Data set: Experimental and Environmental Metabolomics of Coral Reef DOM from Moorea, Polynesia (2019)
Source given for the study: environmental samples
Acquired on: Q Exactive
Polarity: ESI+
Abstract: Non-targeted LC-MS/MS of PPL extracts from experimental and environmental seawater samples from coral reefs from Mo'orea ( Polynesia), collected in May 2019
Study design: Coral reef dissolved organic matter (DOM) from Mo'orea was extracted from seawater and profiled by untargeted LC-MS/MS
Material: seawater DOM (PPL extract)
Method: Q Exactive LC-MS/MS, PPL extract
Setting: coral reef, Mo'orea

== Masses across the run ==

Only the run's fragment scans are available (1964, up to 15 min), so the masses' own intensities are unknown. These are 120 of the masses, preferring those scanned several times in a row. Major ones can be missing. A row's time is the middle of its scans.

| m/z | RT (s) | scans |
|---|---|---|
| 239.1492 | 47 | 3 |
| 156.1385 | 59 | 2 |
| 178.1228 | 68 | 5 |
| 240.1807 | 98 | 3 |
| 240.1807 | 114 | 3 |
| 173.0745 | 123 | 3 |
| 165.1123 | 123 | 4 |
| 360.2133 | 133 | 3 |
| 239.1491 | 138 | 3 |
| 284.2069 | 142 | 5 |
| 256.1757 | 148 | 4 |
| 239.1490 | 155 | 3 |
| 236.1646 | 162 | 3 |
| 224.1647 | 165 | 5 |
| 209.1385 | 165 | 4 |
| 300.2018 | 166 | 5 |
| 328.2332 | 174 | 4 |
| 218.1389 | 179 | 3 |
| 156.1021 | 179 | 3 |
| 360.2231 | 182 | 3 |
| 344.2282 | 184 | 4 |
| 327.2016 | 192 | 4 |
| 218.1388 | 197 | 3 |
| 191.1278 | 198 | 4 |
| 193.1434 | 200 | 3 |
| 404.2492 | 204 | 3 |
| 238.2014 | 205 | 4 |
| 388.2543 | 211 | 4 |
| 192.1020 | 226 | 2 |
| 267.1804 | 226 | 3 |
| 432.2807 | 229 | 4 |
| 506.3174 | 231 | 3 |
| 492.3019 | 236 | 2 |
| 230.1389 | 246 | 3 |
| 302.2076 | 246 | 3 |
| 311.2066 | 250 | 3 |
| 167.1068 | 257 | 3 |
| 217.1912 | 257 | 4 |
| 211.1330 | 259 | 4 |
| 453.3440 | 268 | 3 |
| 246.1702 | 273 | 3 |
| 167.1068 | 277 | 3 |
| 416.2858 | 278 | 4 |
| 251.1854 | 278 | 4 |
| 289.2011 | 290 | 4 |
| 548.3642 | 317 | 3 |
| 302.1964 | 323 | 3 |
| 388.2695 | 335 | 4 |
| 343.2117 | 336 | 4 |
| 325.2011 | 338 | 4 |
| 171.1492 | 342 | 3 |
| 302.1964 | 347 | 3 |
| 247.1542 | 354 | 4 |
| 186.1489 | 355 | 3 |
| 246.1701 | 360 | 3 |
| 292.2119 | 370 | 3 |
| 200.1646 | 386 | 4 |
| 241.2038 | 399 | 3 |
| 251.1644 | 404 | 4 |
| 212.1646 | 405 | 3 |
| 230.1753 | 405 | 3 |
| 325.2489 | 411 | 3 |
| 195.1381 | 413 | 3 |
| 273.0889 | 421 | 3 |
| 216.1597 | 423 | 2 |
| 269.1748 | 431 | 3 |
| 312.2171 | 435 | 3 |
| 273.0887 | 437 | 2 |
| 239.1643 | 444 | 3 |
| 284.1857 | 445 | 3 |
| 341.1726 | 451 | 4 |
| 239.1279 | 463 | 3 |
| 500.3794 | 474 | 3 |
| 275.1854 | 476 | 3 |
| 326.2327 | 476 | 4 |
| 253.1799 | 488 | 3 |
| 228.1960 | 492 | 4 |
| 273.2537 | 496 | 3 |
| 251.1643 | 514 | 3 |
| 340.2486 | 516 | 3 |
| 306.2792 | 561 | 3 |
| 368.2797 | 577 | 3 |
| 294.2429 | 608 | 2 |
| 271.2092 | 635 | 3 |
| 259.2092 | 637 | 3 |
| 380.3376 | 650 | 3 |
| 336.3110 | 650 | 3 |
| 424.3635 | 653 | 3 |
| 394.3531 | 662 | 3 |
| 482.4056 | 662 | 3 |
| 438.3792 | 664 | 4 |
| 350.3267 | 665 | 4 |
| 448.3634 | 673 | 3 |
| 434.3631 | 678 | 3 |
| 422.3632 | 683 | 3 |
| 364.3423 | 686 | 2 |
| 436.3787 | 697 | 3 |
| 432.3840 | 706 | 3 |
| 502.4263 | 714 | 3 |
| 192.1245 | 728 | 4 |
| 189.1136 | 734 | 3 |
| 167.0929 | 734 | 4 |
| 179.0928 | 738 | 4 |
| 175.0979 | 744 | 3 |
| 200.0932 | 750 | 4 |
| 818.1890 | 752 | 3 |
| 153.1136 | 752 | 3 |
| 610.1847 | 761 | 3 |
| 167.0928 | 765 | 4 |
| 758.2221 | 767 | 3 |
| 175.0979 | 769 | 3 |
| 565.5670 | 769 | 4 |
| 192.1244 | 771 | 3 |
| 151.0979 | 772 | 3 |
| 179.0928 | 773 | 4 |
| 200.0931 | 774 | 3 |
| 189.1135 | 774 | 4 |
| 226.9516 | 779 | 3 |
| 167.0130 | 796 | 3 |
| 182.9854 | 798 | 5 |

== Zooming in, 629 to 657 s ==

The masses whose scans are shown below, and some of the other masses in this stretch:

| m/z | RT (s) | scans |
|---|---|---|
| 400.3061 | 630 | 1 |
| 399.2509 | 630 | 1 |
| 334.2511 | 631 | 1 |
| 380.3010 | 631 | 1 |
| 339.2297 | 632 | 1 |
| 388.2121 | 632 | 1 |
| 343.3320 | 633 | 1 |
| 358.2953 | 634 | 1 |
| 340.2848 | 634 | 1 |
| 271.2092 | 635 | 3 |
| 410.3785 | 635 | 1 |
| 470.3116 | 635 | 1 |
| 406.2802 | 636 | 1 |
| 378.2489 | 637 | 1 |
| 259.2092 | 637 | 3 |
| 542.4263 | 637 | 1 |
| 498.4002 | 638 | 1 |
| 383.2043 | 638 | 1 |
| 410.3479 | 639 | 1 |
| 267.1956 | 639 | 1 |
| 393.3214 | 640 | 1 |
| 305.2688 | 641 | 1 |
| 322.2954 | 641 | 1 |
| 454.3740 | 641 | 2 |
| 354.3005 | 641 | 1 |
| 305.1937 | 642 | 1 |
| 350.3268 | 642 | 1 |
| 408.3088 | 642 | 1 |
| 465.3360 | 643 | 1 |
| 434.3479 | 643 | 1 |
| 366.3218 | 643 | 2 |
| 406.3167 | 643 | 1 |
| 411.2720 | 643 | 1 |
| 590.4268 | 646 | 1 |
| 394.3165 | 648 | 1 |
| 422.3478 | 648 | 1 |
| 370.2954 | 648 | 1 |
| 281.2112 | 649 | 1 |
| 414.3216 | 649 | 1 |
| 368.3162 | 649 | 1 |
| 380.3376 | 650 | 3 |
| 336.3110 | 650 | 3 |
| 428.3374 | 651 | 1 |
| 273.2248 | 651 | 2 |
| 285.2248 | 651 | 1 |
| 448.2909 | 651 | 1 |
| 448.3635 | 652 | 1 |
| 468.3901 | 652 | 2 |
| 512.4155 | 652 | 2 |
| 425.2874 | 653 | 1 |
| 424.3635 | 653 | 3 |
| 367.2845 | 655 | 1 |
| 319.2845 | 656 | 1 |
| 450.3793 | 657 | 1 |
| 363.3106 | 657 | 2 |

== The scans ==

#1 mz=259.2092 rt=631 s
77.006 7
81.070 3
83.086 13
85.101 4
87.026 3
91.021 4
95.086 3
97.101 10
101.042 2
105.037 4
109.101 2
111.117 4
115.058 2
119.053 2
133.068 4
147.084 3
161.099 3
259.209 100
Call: Likely formula C15H30OS ([M+H]+, ion C15H31OS+).
Peaks: 77.006 C2H5OS+; 81.070 C6H9+; 83.086 C6H11+; 85.101 C6H13+; 87.026 C4H7S+; 91.021 C3H7OS+; 95.086 C7H11+; 97.101 C7H13+; 101.042 C5H9S+; 105.037 C4H9OS+; 109.101 C8H13+; 111.117 C8H15+; 115.058 C6H11S+; 119.053 C5H11OS+; 133.068 C6H13OS+; 147.084 C7H15OS+; 161.099 C8H17OS+ (C7H14 lost); 259.209 C15H31OS+ precursor

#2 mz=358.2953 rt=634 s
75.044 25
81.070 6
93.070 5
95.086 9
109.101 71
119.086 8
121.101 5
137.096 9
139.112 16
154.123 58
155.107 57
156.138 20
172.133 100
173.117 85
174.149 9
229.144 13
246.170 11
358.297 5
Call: Composition C20H40NO4+; not identified further.
Peaks: 75.044 C3H7O2+; 81.070 C6H9+; 93.070 C7H9+; 95.086 C7H11+; 109.101 C8H13+; 119.086 C9H11+; 121.101 C9H13+; 137.096 C9H13O+; 139.112 C9H15O+; 154.123 C9H16NO+; 155.107 C9H15O2+; 156.138 C9H18NO+; 172.133 C9H18NO2+; 173.117 C9H17O3+; 174.149 C9H20NO2+; 229.144 C12H21O4+; 246.170 C12H24NO4+; 358.297 C20H40NO4+ precursor

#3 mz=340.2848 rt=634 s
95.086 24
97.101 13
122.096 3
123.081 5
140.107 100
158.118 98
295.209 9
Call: Likely formula C20H37NO3 ([M+H]+, ion C20H38NO3+).
Peaks: 95.086 C7H11+; 97.101 C7H13+; 123.081 C8H11O+; 140.107 C8H14NO+; 158.118 C8H16NO2+

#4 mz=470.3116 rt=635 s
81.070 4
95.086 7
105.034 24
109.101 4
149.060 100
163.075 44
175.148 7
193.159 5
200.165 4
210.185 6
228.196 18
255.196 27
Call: Tentative composition C25H44NO7+.
Peaks: 95.086 C7H11+; 105.034 C7H5O+; 109.101 C8H13+; 149.060 C9H9O2+; 163.075 C10H11O2+; 175.148 C13H19+; 193.159 C13H21O+; 210.185 C13H24NO+; 228.196 C13H26NO2+; 255.196 C15H27O3+

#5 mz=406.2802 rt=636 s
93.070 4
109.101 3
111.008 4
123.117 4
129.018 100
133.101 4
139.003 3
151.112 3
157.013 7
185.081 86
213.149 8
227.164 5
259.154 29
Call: Likely formula C20H36O7 ([M+NH4]+, ion C20H40NO7+). Class: Carboxylic acids and derivatives.
Ranked candidates for C20H36O7 [M+NH4]+: CCCCCCOC(=O)C(O)(CC(=O)OCCCC)CC(=O)OCCCC 28%; CCCCCCOC(=O)CC(O)(CC(=O)OCCCC)C(=O)OCCCC (in silico) 15%; tributyl 2-ethoxypropane-1,2,3-tricarboxylate, CCCCOC(=O)CC(CC(=O)OCCCC)(OCC)C(=O)OCCCC 4%; something else 53%
Peaks: 93.070 C7H9+; 123.117 C9H15+; 129.018 C5H5O4+; 157.013 C6H5O5+; 185.081 C9H13O4+; 213.149 C12H21O3+; 227.164 C13H23O3+; 259.154 C13H23O5+

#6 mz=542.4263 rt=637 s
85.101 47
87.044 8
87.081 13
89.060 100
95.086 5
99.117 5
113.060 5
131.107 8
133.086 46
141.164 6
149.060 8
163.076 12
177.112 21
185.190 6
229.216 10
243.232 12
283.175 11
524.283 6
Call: Likely formula C27H56O9 ([M+NH4]+, ion C27H60NO9+). Class: Organooxygen compounds.
Peaks: 85.101 C6H13+; 87.044 C4H7O2+; 87.081 C5H11O+; 89.060 C4H9O2+; 95.086 C7H11+; 99.117 C7H15+; 113.060 C6H9O2+; 131.107 C7H15O2+; 133.086 C6H13O3+; 141.164 C10H21+; 149.060 C9H9O2+; 163.076 C10H11O2+; 177.112 C8H17O4+; 185.190 C12H25O+; 229.216 C14H29O2+; 243.232 C15H31O2+; 283.175 C12H27O7+

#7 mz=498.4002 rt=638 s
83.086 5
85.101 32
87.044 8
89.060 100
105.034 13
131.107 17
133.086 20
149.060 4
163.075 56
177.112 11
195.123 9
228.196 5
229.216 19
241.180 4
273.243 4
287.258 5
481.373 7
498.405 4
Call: Likely formula C25H52O8 ([M+NH4]+, ion C25H56NO8+). Class: Organooxygen compounds.
Peaks: 83.086 C6H11+; 85.101 C6H13+; 87.044 C4H7O2+; 89.060 C4H9O2+; 105.034 C7H5O+; 131.107 C7H15O2+; 133.086 C6H13O3+; 163.075 C10H11O2+; 177.112 C8H17O4+; 195.123 C8H19O5+; 228.196 C13H26NO2+; 229.216 C14H29O2+; 241.180 C14H25O3+; 273.243 C16H33O3+; 481.373 C25H53O8+ (NH3 lost); 498.405 C25H56NO8+ precursor

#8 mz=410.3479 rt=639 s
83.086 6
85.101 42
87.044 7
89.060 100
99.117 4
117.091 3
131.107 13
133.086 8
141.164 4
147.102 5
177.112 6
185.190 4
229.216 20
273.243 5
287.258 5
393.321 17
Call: [M+NH4]+ of C21H44O6; a weak lead is 2-[2-[2-[2-(2-undecoxyethoxy)ethoxy]ethoxy]ethoxy]ethanol, CCCCCCCCCCCOCCOCCOCCOCCOCCO or something close to it. Class: Organooxygen compounds.
Peaks: 83.086 C6H11+; 85.101 C6H13+; 87.044 C4H7O2+; 131.107 C7H15O2+; 141.164 C10H21+; 147.102 C7H15O3+; 185.190 C12H25O+; 393.321 C21H45O6+ (NH3 lost)

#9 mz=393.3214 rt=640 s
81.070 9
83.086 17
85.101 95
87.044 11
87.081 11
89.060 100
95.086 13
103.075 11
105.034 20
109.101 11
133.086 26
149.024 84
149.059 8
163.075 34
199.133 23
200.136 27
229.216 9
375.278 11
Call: Comes out with scan 8, and the two masses fit one molecule, C21H44O6, as [M+NH4]+ there and [M+H]+ here. The ion is then C21H45O6+.
Peaks: 81.070 C6H9+; 83.086 C6H11+; 85.101 C6H13+; 87.044 C4H7O2+; 87.081 C5H11O+; 95.086 C7H11+; 103.075 C5H11O2+; 105.034 C7H5O+; 109.101 C8H13+; 199.133 C11H19O3+; 229.216 C14H29O2+

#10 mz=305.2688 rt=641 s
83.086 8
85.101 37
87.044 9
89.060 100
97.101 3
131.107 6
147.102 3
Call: Likely formula C17H36O4 ([M+H]+, ion C17H37O4+). Class: Organooxygen compounds.
Ranked candidates for C17H36O4 [M+H]+: CCCCCCCCCCOCCOCCOCC(C)O (in silico) 17%; CCCCCCCCCCOCCOCCOCCCO (in silico) 3%; something else 80%
Peaks: 83.086 C6H11+; 85.101 C6H13+; 87.044 C4H7O2+; 131.107 C7H15O2+

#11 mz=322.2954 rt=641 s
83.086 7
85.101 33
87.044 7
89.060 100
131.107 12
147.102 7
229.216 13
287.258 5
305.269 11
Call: Comes out with scan 10, and the two masses fit one molecule, C17H36O4, as [M+H]+ there and [M+NH4]+ here. So this ion is probably C17H40NO4+.
Ranked candidates for C17H36O4 [M+NH4]+: CCCCCCCCCCOCCOCCOCC(C)O (in silico) 16%; something else 84%
Peaks: 83.086 C6H11+; 85.101 C6H13+; 87.044 C4H7O2+; 131.107 C7H15O2+; 147.102 C7H15O3+; 229.216 C14H29O2+; 287.258 C17H35O3+ (H2O + NH3 lost); 305.269 C17H37O4+ (NH3 lost)

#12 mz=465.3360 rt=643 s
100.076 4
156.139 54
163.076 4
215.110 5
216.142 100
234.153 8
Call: Small ions: 156.139 C9H18NO+. Formula candidates: C23H49N2O5S+ 0.13.

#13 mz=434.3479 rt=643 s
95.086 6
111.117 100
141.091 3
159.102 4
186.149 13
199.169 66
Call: Tentative composition C23H48NO6+.
Peaks: 95.086 C7H11+; 111.117 C8H15+; 186.149 C10H20NO2+; 199.169 C12H23O2+

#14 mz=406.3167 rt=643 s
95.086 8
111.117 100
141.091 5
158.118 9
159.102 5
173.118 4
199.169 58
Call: Composition C21H44NO6+; not identified further.
Peaks: 95.086 C7H11+; 111.117 C8H15+; 141.091 C8H13O2+; 158.118 C8H16NO2+; 159.102 C8H15O3+; 199.169 C12H23O2+

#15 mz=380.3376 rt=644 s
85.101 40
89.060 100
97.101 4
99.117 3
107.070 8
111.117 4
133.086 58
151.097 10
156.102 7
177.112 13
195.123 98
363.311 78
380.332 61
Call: Neutral losses: NH3 to 363.311. Small ions: 156.102 C8H14NO2+, 151.097 C6H15O4+, 133.086 C6H13O3+, 107.070 C4H11O3+, 89.060 C4H9O2+, 85.101 C6H13+. Possible markers: 133.086 (polyethylene glycol unit), 89.060 (polyethylene glycol unit).

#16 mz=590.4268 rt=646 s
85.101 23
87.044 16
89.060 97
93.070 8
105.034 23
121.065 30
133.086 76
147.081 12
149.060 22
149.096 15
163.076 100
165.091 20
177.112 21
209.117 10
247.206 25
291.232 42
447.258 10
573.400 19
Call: [M+NH4]+ of C31H56O9; a weak lead is CCCCCCCCCc1ccc(OCCOCCOCCOCCOCCOCCOCCOCCO)cc1 or something close to it. Class: Phenol ethers.
Ranked candidates for C31H56O9 [M+NH4]+: CCCCCCCCCc1ccc(OCCOCCOCCOCCOCCOCCOCCOCCO)cc1 30%; CCCCCCC(C)(C)c1ccc(OCCOCCOCCOCCOCCOCCOCCOCCO)cc1 20%; something else 50%
Peaks: 85.101 C6H13+; 87.044 C4H7O2+; 93.070 C7H9+; 105.034 C7H5O+; 121.065 C8H9O+; 147.081 C10H11O+; 149.060 C9H9O2+; 149.096 C10H13O+; 163.076 C10H11O2+; 165.091 C10H13O2+; 209.117 C12H17O3+; 247.206 C17H27O+; 291.232 C19H31O2+; 447.258 C22H39O9+; 573.400 C31H57O9+ (NH3 lost)

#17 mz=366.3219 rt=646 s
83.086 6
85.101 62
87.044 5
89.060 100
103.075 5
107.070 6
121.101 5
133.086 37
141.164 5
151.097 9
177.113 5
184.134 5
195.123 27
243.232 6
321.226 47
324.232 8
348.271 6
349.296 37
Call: Neutral losses: NH3 to 349.296. Small ions: 141.164 C10H21+, 133.086 C6H13O3+, 121.101 C9H13+, 107.070 C4H11O3+, 103.075 C5H11O2+, 89.060 C4H9O2+, 87.044 C4H7O2+, 85.101 C6H13+, 83.086 C6H11+. Possible markers: 133.086 (polyethylene glycol unit), 89.060 (polyethylene glycol unit).

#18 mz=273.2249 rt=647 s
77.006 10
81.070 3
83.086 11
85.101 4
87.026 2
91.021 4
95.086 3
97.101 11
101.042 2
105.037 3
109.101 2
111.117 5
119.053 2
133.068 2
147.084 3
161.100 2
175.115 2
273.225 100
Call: Likely formula C16H32OS ([M+H]+, ion C16H33OS+).
Peaks: 77.006 C2H5OS+; 81.070 C6H9+; 83.086 C6H11+; 85.101 C6H13+; 87.026 C4H7S+; 91.021 C3H7OS+; 95.086 C7H11+; 97.101 C7H13+; 101.042 C5H9S+; 105.037 C4H9OS+; 109.101 C8H13+; 111.117 C8H15+; 119.053 C5H11OS+; 133.068 C6H13OS+; 147.084 C7H15OS+; 161.100 C8H17OS+; 175.115 C9H19OS+ (C7H14 lost); 273.225 C16H33OS+ precursor

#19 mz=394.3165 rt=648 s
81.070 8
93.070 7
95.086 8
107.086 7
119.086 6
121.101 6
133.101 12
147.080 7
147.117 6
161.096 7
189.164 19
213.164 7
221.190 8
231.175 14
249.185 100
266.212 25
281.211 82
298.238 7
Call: Tentative composition C20H44NO6+. A better scan would help confirm this. Much of the strong signal is not assigned to this ion.

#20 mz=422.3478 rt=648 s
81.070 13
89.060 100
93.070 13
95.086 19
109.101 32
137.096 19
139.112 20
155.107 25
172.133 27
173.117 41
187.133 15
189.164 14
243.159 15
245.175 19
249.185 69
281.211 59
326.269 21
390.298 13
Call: Tentative composition C22H48NO6+. A better scan would help confirm this.
Peaks: 81.070 C6H9+; 93.070 C7H9+; 95.086 C7H11+; 109.101 C8H13+; 137.096 C9H13O+; 139.112 C9H15O+; 155.107 C9H15O2+; 172.133 C9H18NO2+; 173.117 C9H17O3+; 187.133 C10H19O3+; 189.164 C14H21+; 326.269 C19H36NO3+

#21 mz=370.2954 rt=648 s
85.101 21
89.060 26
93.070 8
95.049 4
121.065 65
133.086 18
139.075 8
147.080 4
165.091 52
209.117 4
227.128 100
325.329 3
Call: Likely formula C21H36O4 ([M+NH4]+, ion C21H40NO4+). Class: Phenol ethers.
Ranked candidates for C21H36O4 [M+NH4]+: CCCCCCC(C)(C)c1ccc(OCCOCCOCCO)cc1 29%; something else 71%
Peaks: 85.101 C6H13+; 93.070 C7H9+; 121.065 C8H9O+; 139.075 C8H11O2+; 147.080 C10H11O+; 165.091 C10H13O2+; 227.128 C12H19O4+

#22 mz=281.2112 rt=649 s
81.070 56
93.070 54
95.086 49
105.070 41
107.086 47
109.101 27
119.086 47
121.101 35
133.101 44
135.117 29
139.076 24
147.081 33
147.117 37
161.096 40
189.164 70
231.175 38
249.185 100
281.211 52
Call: Composition C17H29O3+; not identified further.
Peaks: 81.070 C6H9+; 93.070 C7H9+; 95.086 C7H11+; 105.070 C8H9+; 107.086 C8H11+; 109.101 C8H13+; 119.086 C9H11+; 121.101 C9H13+; 133.101 C10H13+; 135.117 C10H15+; 139.076 C8H11O2+; 147.081 C10H11O+; 147.117 C11H15+; 189.164 C14H21+ (C3H8O3 lost); 231.175 C16H23O+; 249.185 C16H25O2+ (CH4O lost); 281.211 C17H29O3+ precursor

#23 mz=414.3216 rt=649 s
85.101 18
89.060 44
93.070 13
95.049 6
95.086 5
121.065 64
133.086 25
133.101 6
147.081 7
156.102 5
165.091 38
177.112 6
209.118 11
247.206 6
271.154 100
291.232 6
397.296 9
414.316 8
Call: Composition C23H44NO5+; not identified further.
Peaks: 85.101 C6H13+; 93.070 C7H9+; 95.049 C6H7O+; 95.086 C7H11+; 121.065 C8H9O+; 133.101 C10H13+; 147.081 C10H11O+; 156.102 C8H14NO2+; 165.091 C10H13O2+; 209.118 C12H17O3+; 271.154 C14H23O5+; 397.296 C23H41O5+ (NH3 lost)

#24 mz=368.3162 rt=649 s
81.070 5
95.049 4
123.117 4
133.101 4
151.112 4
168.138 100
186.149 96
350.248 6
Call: Likely formula C22H41NO3 ([M+H]+, ion C22H42NO3+).
Peaks: 81.070 C6H9+; 95.049 C6H7O+; 123.117 C9H15+; 151.112 C10H15O+; 168.138 C10H18NO+; 186.149 C10H20NO2+

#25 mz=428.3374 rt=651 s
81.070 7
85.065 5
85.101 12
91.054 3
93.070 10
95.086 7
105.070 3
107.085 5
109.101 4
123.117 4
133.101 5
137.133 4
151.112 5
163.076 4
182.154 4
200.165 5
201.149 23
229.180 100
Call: Tentative composition C24H46NO5+.
Peaks: 81.070 C6H9+; 85.065 C5H9O+; 85.101 C6H13+; 93.070 C7H9+; 95.086 C7H11+; 107.085 C8H11+; 109.101 C8H13+; 123.117 C9H15+; 133.101 C10H13+; 151.112 C10H15O+; 163.076 C10H11O2+; 200.165 C11H22NO2+; 201.149 C11H21O3+; 229.180 C13H25O3+

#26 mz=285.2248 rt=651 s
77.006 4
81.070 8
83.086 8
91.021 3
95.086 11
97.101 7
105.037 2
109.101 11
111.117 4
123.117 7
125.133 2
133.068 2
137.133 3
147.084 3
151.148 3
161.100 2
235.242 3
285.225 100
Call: Likely formula C17H32OS ([M+H]+, ion C17H33OS+).
Peaks: 77.006 C2H5OS+; 81.070 C6H9+; 83.086 C6H11+; 91.021 C3H7OS+; 95.086 C7H11+; 97.101 C7H13+; 105.037 C4H9OS+; 109.101 C8H13+; 111.117 C8H15+; 123.117 C9H15+; 125.133 C9H17+; 133.068 C6H13OS+; 137.133 C10H17+; 147.084 C7H15OS+; 151.148 C11H19+; 161.100 C8H17OS+; 235.242 C17H31+ (H2OS lost); 285.225 C17H33OS+ precursor

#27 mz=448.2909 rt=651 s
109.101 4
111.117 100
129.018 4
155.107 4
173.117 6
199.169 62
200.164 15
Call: Likely formula C22H38O8 ([M+NH4]+, ion C22H42NO8+).
Peaks: 111.117 C8H15+; 155.107 C9H15O2+; 173.117 C9H17O3+; 199.169 C12H23O2+; 200.164 C11H22NO2+

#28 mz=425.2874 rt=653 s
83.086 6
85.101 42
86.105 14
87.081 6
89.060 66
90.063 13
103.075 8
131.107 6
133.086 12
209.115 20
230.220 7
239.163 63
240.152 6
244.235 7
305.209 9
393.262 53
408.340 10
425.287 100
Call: Tentative composition C22H42NaO6+.
Peaks: 83.086 C6H11+; 85.101 C6H13+; 87.081 C5H11O+; 103.075 C5H11O2+; 131.107 C7H15O2+; 209.115 C10H18NaO3+; 239.163 C12H24NaO3+; 305.209 C17H30NaO3+; 393.262 C21H38NaO5+ (CH4O lost); 425.287 C22H42NaO6+ precursor

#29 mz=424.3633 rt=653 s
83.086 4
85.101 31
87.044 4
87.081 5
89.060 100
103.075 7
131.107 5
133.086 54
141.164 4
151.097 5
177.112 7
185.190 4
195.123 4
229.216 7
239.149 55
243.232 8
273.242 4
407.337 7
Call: Likely Laureth-5, CCCCCCCCCCCCOCCOCCOCCOCCOCCO or a close isomer (C22H46O6, [M+NH4]+). Class: Organooxygen compounds.
Peaks: 85.101 C6H13+; 87.081 C5H11O+; 103.075 C5H11O2+; 131.107 C7H15O2+; 141.164 C10H21+; 151.097 C6H15O4+; 185.190 C12H25O+; 229.216 C14H29O2+; 239.149 C10H23O6+; 407.337 C22H47O6+ (NH3 lost)

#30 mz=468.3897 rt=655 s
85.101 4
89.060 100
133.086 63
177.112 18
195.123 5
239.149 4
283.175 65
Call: Likely formula C24H50O7 ([M+NH4]+, ion C24H54NO7+). Class: Organooxygen compounds.
Ranked candidates for C24H50O7 [M+NH4]+: Hexaethylene glycol monododecyl ether, CCCCCCCCCCCCOCCOCCOCCOCCOCCOCCO 38%; CCCCCCCCCCC(C)OCCOCCOCCOCCOCCOCCO (in silico) 5%; something else 57%
Peaks: 85.101 C6H13+; 195.123 C8H19O5+; 283.175 C12H27O7+

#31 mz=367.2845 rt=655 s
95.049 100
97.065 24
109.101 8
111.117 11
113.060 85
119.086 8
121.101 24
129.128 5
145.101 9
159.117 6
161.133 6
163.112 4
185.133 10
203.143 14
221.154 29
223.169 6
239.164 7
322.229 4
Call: Composition C22H39O4+; not identified further.
Peaks: 95.049 C6H7O+; 97.065 C6H9O+; 109.101 C8H13+; 111.117 C8H15+; 113.060 C6H9O2+; 119.086 C9H11+; 121.101 C9H13+; 129.128 C8H17O+; 145.101 C11H13+; 159.117 C12H15+; 161.133 C12H17+; 163.112 C11H15O+; 185.133 C14H17+; 221.154 C14H21O2+; 223.169 C14H23O2+; 239.164 C14H23O3+

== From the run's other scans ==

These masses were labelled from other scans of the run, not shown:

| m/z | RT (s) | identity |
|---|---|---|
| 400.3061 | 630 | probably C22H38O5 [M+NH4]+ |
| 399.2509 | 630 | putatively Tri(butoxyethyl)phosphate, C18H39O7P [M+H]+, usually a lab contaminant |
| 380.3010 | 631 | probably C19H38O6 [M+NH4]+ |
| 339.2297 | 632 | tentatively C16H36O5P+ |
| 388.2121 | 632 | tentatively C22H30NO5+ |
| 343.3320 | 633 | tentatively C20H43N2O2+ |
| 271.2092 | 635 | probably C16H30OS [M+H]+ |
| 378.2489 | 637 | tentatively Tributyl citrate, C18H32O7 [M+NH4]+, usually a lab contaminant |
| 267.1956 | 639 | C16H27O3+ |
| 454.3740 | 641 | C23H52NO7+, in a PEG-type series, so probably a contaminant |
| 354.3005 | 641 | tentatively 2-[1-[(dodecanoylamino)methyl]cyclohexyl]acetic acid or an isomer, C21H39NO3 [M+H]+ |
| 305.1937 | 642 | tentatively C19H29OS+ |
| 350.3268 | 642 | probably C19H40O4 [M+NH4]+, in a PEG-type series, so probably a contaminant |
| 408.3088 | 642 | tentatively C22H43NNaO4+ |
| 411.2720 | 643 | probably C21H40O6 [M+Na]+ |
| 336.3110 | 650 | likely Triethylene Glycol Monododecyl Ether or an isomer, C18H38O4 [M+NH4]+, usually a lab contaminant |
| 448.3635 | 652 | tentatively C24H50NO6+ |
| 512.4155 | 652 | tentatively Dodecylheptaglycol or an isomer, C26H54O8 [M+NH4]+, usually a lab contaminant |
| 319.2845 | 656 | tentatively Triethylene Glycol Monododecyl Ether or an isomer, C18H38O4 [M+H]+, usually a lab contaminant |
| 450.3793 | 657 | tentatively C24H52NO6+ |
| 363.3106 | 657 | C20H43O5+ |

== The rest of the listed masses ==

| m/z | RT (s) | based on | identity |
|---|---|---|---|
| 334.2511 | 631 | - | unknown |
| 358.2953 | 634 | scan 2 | C20H40NO4+ |
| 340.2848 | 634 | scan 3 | probably C20H37NO3 [M+H]+ |
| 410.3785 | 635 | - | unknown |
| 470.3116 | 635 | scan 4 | tentatively C25H44NO7+ |
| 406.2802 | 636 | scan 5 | probably C20H36O7 [M+NH4]+ |
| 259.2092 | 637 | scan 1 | probably C15H30OS [M+H]+ |
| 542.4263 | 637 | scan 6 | probably C27H56O9 [M+NH4]+, in a PEG-type series, so probably a contaminant |
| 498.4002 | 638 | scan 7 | probably C25H52O8 [M+NH4]+, in a PEG-type series, so probably a contaminant |
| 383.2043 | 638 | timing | probably [M+Na]+ of the molecule that gives 378.2489 (tentatively Tributyl citrate), usually a lab contaminant |
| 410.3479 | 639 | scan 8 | tentatively 2-[2-[2-[2-(2-undecoxyethoxy)ethoxy]ethoxy]ethoxy]ethanol or an isomer, C21H44O6 [M+NH4]+, usually a lab contaminant |
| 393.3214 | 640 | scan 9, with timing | probably [M+H]+ of the molecule that gives 410.3479 (C21H44O6), usually a lab contaminant |
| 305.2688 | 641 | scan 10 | probably C17H36O4 [M+H]+ |
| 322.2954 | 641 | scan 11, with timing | probably [M+NH4]+ of the molecule that gives 305.2688 (C17H36O4) |
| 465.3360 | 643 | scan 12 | unknown |
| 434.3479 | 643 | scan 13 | tentatively C23H48NO6+ |
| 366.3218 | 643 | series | probably an ethoxylated polymer, in a series with steps of C2H4O |
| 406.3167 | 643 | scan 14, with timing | probably [M+NH4]+ of the molecule that gives 411.2720 (C21H40O6) |
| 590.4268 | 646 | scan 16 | tentatively CCCCCCCCCc1ccc(OCCOCCOCCOCCOCCOCCOCCOCCO)cc1 or an isomer, C31H56O9 [M+NH4]+, usually a lab contaminant |
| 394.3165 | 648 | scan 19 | tentatively C20H44NO6+ (the spectrum may be mixed) |
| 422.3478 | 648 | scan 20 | tentatively C22H48NO6+ |
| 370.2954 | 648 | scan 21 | probably C21H36O4 [M+NH4]+ |
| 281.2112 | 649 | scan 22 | C17H29O3+ |
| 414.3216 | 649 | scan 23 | C23H44NO5+ |
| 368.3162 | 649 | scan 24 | probably C22H41NO3 [M+H]+ |
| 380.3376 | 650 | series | probably an ethoxylated polymer, in a series with steps of C2H4O |
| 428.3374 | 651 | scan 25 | tentatively C24H46NO5+ |
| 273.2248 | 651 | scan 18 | probably C16H32OS [M+H]+ |
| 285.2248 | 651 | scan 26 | probably C17H32OS [M+H]+ |
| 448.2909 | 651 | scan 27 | probably C22H38O8 [M+NH4]+ |
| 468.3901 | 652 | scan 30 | probably C24H50O7 [M+NH4]+, in a PEG-type series, so probably a contaminant |
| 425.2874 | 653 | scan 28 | tentatively C22H42NaO6+ |
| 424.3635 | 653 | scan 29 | likely Laureth-5 or an isomer, C22H46O6 [M+NH4]+, usually a lab contaminant |
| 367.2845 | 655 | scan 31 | C22H39O4+ |

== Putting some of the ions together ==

- At 637 s, 2 masses probably come from one molecule, tentatively Tributyl citrate (C18H32O7), usually a lab contaminant: 378.2489 [M+NH4]+ and 383.2043 [M+Na]+.
- At 639 s, 2 masses probably come from one molecule, tentatively 2-[2-[2-[2-(2-undecoxyethoxy)ethoxy]ethoxy]ethoxy]ethanol or an isomer (C21H44O6), usually a lab contaminant: 410.3479 [M+NH4]+ and 393.3214 [M+H]+.
- At 641 s, 2 masses probably come from one molecule, C17H36O4: 305.2688 [M+H]+ and 322.2954 [M+NH4]+.
- At 643 s, 2 masses probably come from one molecule, C21H40O6: 411.2720 [M+Na]+ and 406.3167 [M+NH4]+.